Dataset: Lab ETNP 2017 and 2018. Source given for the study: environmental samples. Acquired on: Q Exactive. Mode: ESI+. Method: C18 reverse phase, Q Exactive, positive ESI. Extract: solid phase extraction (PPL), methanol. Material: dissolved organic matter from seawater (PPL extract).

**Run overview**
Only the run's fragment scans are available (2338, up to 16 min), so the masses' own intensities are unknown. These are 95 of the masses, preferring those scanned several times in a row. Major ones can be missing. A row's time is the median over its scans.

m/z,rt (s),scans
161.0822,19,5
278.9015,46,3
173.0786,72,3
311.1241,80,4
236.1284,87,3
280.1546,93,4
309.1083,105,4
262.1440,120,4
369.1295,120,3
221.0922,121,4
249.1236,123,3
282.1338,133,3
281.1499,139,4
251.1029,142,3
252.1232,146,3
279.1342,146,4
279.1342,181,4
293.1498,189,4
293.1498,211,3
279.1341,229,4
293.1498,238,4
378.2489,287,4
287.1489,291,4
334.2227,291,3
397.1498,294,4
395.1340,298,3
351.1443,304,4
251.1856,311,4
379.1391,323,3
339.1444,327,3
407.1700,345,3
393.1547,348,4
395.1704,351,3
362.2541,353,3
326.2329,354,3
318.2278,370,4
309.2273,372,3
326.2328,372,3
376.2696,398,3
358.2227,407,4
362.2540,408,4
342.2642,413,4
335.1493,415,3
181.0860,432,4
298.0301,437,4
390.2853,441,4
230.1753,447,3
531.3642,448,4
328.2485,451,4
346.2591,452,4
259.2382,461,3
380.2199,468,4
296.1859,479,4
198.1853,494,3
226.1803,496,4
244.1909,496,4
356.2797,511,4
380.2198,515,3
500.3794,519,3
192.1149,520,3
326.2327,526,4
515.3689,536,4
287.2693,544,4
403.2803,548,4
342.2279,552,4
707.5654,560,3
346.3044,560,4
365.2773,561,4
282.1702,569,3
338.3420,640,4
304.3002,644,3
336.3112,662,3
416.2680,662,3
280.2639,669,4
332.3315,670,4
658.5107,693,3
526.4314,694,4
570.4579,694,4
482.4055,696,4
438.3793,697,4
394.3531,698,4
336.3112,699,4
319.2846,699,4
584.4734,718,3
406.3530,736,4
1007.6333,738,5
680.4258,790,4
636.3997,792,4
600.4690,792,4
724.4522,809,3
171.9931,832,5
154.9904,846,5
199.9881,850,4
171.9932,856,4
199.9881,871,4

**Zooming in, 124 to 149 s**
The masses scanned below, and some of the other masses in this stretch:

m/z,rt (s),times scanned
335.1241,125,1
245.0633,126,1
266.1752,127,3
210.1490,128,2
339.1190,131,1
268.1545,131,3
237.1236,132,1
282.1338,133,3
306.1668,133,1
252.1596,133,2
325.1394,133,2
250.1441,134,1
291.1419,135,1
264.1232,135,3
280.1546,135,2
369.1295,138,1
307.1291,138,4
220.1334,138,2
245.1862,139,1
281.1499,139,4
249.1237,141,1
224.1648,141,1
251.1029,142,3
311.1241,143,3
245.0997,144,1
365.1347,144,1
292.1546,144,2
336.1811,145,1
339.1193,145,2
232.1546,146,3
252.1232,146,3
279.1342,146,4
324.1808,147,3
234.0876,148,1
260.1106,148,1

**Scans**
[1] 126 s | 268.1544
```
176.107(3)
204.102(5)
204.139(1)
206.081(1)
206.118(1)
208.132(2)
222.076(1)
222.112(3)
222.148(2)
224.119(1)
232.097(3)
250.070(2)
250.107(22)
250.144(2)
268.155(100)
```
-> Ion formula C14H22NO4+; adduct and structure open.

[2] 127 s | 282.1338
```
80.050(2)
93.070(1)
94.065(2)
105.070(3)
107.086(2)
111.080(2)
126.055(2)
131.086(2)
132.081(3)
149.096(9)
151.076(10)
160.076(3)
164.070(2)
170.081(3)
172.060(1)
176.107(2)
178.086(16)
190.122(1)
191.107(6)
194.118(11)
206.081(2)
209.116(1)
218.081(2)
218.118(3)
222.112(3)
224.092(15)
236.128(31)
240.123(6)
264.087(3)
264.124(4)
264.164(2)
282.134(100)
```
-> Ion C14H20NO5+, likely [M+H]+ of C14H19NO5; structure open. Estimated probability 0.96. Class: Carboxylic acids and derivatives.
Fragment ions: 282.134 C14H20NO5+ (precursor); 264.124 C14H18NO4+; 240.123 C12H18NO4+; 236.128 C13H18NO3+; 224.092 C11H14NO4+; 222.112 C12H16NO3+; 218.118 C13H16NO2+; 218.081 C12H12NO3+; 206.081 C11H12NO3+; 194.118 C11H16NO2+; 191.107 C12H15O2+; 190.122 C12H16NO+; 178.086 C10H12NO2+; 176.107 C11H14NO+; 172.060 C7H10NO4+; 170.081 C8H12NO3+; 164.070 C9H10NO2+; 160.076 C10H10NO+; 151.076 C9H11O2+; 149.096 C10H13O+; 132.081 C9H10N+; 131.086 C10H11+; 126.055 C6H8NO2+; 111.080 C7H11O+; 107.086 C8H11+; 105.070 C8H9+; 94.065 C6H8N+; 93.070 C7H9+; 80.050 C5H6N+
Chance of each structure for C14H19NO5 [M+H]+: 0.22 CC(=O)C=CC=C(C)C1CNC(C(=O)O)C1CC(=O)O (in silico); 0.78 not listed

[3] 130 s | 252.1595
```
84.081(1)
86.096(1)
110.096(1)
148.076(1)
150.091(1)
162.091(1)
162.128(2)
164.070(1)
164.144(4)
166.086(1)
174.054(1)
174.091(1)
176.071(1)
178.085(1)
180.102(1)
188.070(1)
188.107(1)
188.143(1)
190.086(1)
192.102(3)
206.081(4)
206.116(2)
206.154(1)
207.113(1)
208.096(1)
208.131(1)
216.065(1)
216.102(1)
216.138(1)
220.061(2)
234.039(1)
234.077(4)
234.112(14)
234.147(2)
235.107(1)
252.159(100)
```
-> Best ion formula, uncertain: C14H22NO3+.

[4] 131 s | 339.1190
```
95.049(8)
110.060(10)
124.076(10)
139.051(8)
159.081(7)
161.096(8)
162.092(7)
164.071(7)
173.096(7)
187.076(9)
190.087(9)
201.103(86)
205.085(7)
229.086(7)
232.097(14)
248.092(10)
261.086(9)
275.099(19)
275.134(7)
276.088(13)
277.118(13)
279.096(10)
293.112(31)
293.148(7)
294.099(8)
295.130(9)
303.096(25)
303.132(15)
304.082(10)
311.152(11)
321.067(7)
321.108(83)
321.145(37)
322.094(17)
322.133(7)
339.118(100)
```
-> Ion C15H19N2O7+, likely [M+H]+ of C15H18N2O7; structure open. Estimated probability 0.84.
Fragment ions: 339.118 C15H19N2O7+ (precursor); 321.108 C15H17N2O6+; 304.082 C15H14NO6+; 277.118 C14H17N2O4+; 276.088 C14H14NO5+; 248.092 C13H14NO4+; 232.097 C13H14NO3+; 229.086 C14H13O3+; 201.103 C12H13N2O+; 190.087 C11H12NO2+; 187.076 C12H11O2+; 173.096 C12H13O+; 164.071 C9H10NO2+; 162.092 C10H12NO+; 161.096 C11H13O+; 159.081 C11H11O+; 139.051 C6H7N2O2+; 124.076 C7H10NO+; 110.060 C6H8NO+; 95.049 C6H7O+

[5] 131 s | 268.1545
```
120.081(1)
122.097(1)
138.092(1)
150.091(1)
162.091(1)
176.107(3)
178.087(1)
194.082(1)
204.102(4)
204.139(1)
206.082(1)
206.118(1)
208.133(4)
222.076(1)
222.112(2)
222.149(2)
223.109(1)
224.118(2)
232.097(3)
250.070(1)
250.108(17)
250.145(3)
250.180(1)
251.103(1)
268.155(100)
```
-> Ion formula C14H22NO4+; adduct and structure open.

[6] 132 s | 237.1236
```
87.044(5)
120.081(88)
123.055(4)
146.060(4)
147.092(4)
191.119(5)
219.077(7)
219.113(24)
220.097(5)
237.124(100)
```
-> Ion C12H17N2O3+, likely [M+H]+ of C12H16N2O3; structure open. Estimated probability 0.88.
Fragment ions: 237.124 C12H17N2O3+ (precursor); 220.097 C12H14NO3+; 219.113 C12H15N2O2+; 147.092 C9H11N2+; 146.060 C9H8NO+; 123.055 C6H7N2O+; 120.081 C8H10N+; 87.044 C4H7O2+

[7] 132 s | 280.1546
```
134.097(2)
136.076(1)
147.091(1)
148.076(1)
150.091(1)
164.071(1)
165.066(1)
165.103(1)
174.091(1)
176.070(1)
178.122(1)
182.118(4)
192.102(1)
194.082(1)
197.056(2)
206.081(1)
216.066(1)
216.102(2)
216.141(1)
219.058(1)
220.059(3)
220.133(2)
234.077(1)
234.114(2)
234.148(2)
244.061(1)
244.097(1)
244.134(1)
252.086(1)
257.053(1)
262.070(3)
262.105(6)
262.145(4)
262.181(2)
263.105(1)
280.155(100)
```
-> Ion formula C15H22NO4+; adduct and structure open.

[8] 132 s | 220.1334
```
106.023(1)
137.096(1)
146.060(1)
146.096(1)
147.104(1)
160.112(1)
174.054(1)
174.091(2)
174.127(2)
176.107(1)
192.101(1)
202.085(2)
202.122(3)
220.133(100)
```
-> Ion C13H18NO2+, likely [M+H]+ of C13H17NO2; structure open. Estimated probability 0.77.
Fragment ions: 220.133 C13H18NO2+ (precursor); 202.122 C13H16NO+; 192.101 C11H14NO2+; 176.107 C11H14NO+; 174.127 C12H16N+; 174.091 C11H12NO+; 160.112 C11H14N+; 147.104 C10H13N+•; 146.096 C10H12N+; 146.060 C9H8NO+; 137.096 C9H13O+

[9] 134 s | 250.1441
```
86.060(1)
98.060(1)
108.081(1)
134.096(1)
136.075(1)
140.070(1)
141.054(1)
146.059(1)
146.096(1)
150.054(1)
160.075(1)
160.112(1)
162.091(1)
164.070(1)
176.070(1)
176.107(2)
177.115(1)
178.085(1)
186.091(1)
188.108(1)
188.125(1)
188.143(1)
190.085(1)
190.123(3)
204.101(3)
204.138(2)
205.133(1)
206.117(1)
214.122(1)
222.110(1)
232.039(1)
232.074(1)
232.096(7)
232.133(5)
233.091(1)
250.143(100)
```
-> Ion formula C14H20NO3+; adduct and structure open. Estimated probability 1.00.
Fragment ions: 250.143 C14H20NO3+ (precursor); 232.133 C14H18NO2+; 214.122 C14H16NO+; 206.117 C12H16NO2+; 204.138 C13H18NO+; 204.101 C12H14NO2+; 190.123 C12H16NO+; 188.143 C13H18N+; 186.091 C12H12NO+; 178.085 C10H12NO2+; 176.107 C11H14NO+; 176.070 C10H10NO2+; 164.070 C9H10NO2+; 162.091 C10H12NO+; 160.112 C11H14N+; 160.075 C10H10NO+; 146.096 C10H12N+; 146.059 C9H8NO+; 141.054 C7H9O3+; 140.070 C7H10NO2+; 134.096 C9H12N+; 108.081 C7H10N+; 98.060 C5H8NO+; 86.060 C4H8NO+

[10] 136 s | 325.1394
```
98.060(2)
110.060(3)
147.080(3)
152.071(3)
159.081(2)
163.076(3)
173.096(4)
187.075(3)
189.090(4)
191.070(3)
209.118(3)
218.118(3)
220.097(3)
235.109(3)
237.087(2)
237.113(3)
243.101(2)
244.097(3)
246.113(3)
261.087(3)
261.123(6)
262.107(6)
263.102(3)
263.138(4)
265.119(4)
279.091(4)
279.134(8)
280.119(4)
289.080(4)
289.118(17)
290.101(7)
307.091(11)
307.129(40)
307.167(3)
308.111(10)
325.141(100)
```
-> Ion formula C15H21N2O6+; adduct and structure open. Estimated probability 0.99.
Fragment ions: 325.141 C15H21N2O6+ (precursor); 307.129 C15H19N2O5+; 289.118 C15H17N2O4+; 280.119 C14H18NO5+; 279.134 C14H19N2O4+; 265.119 C13H17N2O4+; 263.102 C13H15N2O4+; 262.107 C14H16NO4+; 261.087 C13H13N2O4+; 246.113 C14H16NO3+; 244.097 C14H14NO3+; 237.113 C13H17O4+; 237.087 C11H13N2O4+; 235.109 C12H15N2O3+; 220.097 C12H14NO3+; 218.118 C13H16NO2+; 209.118 C12H17O3+; 191.070 C11H11O3+; 189.090 C12H13O2+; 187.075 C12H11O2+; 173.096 C12H13O+; 163.076 C10H11O2+; 159.081 C11H11O+; 152.071 C8H10NO2+; 147.080 C10H11O+; 110.060 C6H8NO+; 98.060 C5H8NO+

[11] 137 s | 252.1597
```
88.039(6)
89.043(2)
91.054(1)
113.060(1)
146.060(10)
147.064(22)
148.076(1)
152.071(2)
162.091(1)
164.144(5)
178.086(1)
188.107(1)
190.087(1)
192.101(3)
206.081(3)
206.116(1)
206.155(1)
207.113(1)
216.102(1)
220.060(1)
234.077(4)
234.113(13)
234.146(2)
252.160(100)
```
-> Best ion formula, uncertain: C14H22NO3+. Another ion of the same compound would help confirm this.

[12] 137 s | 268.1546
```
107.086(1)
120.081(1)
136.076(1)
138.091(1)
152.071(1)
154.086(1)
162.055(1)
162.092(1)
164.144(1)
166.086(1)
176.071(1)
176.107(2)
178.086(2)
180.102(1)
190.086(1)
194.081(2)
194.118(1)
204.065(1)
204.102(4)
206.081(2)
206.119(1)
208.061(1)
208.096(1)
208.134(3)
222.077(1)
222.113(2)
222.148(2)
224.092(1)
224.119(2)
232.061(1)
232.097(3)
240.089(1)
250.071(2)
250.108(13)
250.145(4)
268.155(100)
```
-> Ion formula C14H22NO4+; adduct and structure open.

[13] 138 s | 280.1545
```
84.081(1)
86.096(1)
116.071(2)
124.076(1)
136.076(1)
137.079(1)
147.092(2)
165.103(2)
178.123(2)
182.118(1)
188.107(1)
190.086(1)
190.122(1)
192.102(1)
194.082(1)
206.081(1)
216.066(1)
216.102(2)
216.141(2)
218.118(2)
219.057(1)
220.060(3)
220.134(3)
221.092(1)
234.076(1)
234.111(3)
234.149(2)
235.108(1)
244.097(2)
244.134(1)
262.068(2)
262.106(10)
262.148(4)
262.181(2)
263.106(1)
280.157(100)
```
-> Precursor loses 2 H2O to 244.134, CH2O2 to 234.149, C2H4O2 to 220.134. Small ions: 147.092 C9H11N2+, 136.076 C8H10NO+, 124.076 C7H10NO+, 116.071 C5H10NO2+, 86.096 C5H12N+, 84.081 C5H10N+. Often a marker: 136.076 (tyrosine immonium); isomers are possible.

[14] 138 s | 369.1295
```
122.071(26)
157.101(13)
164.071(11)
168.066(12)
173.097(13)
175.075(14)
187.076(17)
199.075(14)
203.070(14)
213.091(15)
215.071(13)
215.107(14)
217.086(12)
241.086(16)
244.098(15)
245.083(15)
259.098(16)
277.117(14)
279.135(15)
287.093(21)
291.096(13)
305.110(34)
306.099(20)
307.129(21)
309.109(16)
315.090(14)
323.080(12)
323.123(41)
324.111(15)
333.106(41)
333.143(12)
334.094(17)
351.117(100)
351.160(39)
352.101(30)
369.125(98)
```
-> Precursor loses CH2O2 to 323.123, C2H4O2 to 309.109. Small ions: 168.066 C8H10NO3+, 122.071 C6H8N3+.

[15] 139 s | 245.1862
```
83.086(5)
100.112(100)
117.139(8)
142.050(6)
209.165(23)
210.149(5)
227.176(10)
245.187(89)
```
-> Ion C12H25N2O3+, likely [M+H]+ of C12H24N2O3; structure open. Estimated probability 0.97.
Fragment ions: 245.187 C12H25N2O3+ (precursor); 227.176 C12H23N2O2+; 210.149 C12H20NO2+; 209.165 C12H21N2O+; 117.139 C6H17N2+; 100.112 C6H14N+; 83.086 C6H11+
Chance of each structure for C12H24N2O3 [M+H]+: 0.22 6-(6-aminohexylamino)-6-oxohexanoic acid, NCCCCCCNC(=O)CCCCC(=O)O (in silico); 0.78 not listed

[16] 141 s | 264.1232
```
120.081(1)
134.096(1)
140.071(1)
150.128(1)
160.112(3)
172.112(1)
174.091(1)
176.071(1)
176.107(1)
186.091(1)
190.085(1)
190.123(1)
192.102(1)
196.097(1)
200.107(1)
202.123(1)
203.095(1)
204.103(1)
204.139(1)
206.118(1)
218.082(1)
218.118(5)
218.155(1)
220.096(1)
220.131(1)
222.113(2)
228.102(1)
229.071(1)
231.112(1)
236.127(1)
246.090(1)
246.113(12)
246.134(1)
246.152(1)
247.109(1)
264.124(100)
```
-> Ion formula C14H18NO4+; adduct and structure open. Estimated probability 1.00.
Fragment ions: 264.124 C14H18NO4+ (precursor); 246.113 C14H16NO3+; 228.102 C14H14NO2+; 222.113 C12H16NO3+; 218.118 C13H16NO2+; 218.082 C12H12NO3+; 206.118 C12H16NO2+; 204.103 C12H14NO2+; 202.123 C13H16NO+; 200.107 C13H14NO+; 196.097 C10H14NO3+; 192.102 C11H14NO2+; 190.123 C12H16NO+; 186.091 C12H12NO+; 176.107 C11H14NO+; 176.071 C10H10NO2+; 174.091 C11H12NO+; 172.112 C12H14N+; 160.112 C11H14N+; 150.128 C10H16N+; 140.071 C7H10NO2+; 134.096 C9H12N+; 120.081 C8H10N+

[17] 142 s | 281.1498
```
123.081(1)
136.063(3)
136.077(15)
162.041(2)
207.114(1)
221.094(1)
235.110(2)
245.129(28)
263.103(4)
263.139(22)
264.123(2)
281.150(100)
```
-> Ion formula C14H21N2O4+; adduct and structure open. Estimated probability 1.00.
Fragment ions: 281.150 C14H21N2O4+ (precursor); 264.123 C14H18NO4+; 263.139 C14H19N2O3+; 245.129 C14H17N2O2+; 136.063 C7H8N2O+•; 123.081 C8H11O+

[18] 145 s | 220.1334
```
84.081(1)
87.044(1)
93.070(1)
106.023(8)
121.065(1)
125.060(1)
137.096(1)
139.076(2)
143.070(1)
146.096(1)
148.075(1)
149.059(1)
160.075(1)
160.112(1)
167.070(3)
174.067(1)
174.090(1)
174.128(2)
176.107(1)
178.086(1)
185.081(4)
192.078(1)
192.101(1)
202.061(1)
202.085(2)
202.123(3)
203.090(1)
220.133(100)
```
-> Best ion formula, uncertain: C13H18NO2+.

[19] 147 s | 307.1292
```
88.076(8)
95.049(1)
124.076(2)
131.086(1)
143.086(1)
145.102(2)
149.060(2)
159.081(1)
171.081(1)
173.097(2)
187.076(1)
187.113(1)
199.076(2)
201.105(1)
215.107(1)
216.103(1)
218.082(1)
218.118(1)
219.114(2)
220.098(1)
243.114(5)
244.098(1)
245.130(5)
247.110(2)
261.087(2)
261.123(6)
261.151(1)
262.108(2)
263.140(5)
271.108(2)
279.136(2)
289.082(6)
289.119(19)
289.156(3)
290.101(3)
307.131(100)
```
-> Precursor loses H2O to 289.119, CO2 to 263.140, CH2O2 to 261.123, CH2O2 + H2O to 243.114. Candidate ion formulas, none certain: C15H19N2O5+ 0.95. Top candidate: [M+H]+ of C15H18N2O5. If C15H19N2O5+: assigned product ions: 289.119 C15H17N2O4+, 271.108 C15H15N2O3+, 263.140 C14H19N2O3+, 262.108 C14H16NO4+, 261.123 C14H17N2O3+, 261.087 C13H13N2O4+, 244.098 C14H14NO3+, 243.114 C14H15N2O2+, 220.098 C12H14NO3+, 219.114 C12H15N2O2+, 218.118 C13H16NO2+, 218.082 C12H12NO3+, 215.107 C14H15O2+, 199.076 C13H11O2+, 187.113 C13H15O+, 187.076 C12H11O2+, 173.097 C12H13O+, 171.081 C12H11O+, 159.081 C11H11O+, 149.060 C9H9O2+, 145.102 C11H13+, 143.086 C11H11+, 131.086 C10H11+, 124.076 C7H10NO+, 95.049 C6H7O+, 88.076 C4H10NO+.

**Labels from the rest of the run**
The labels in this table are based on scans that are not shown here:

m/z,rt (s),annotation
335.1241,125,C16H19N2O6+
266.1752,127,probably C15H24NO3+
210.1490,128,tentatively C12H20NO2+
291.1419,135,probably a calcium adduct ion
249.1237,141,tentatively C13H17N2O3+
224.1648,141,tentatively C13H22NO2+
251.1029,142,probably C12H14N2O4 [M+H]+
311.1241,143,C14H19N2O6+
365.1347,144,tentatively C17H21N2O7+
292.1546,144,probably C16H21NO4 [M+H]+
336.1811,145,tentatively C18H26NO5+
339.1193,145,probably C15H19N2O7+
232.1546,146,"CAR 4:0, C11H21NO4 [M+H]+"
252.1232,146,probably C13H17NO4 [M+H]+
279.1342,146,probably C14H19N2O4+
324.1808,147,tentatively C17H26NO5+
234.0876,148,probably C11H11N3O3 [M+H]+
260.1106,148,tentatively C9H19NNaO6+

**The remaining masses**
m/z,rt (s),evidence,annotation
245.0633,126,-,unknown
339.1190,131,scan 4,probably C15H18N2O7 [M+H]+
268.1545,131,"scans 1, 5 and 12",probably C14H22NO4+
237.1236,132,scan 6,probably C12H16N2O3 [M+H]+
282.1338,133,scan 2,probably C14H19NO5 [M+H]+
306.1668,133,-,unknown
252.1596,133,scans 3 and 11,tentatively C14H22NO3+
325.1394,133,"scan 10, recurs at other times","C15H21N2O6+ (perhaps background, or a peak's tail)"
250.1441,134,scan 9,C14H20NO3+
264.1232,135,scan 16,C14H18NO4+
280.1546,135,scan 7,probably C15H22NO4+
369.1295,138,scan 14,unknown
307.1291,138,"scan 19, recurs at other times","unknown (perhaps background, or a peak's tail)"
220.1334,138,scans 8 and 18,probably C13H17NO2 [M+H]+
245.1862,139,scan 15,probably C12H24N2O3 [M+H]+
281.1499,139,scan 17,C14H21N2O4+
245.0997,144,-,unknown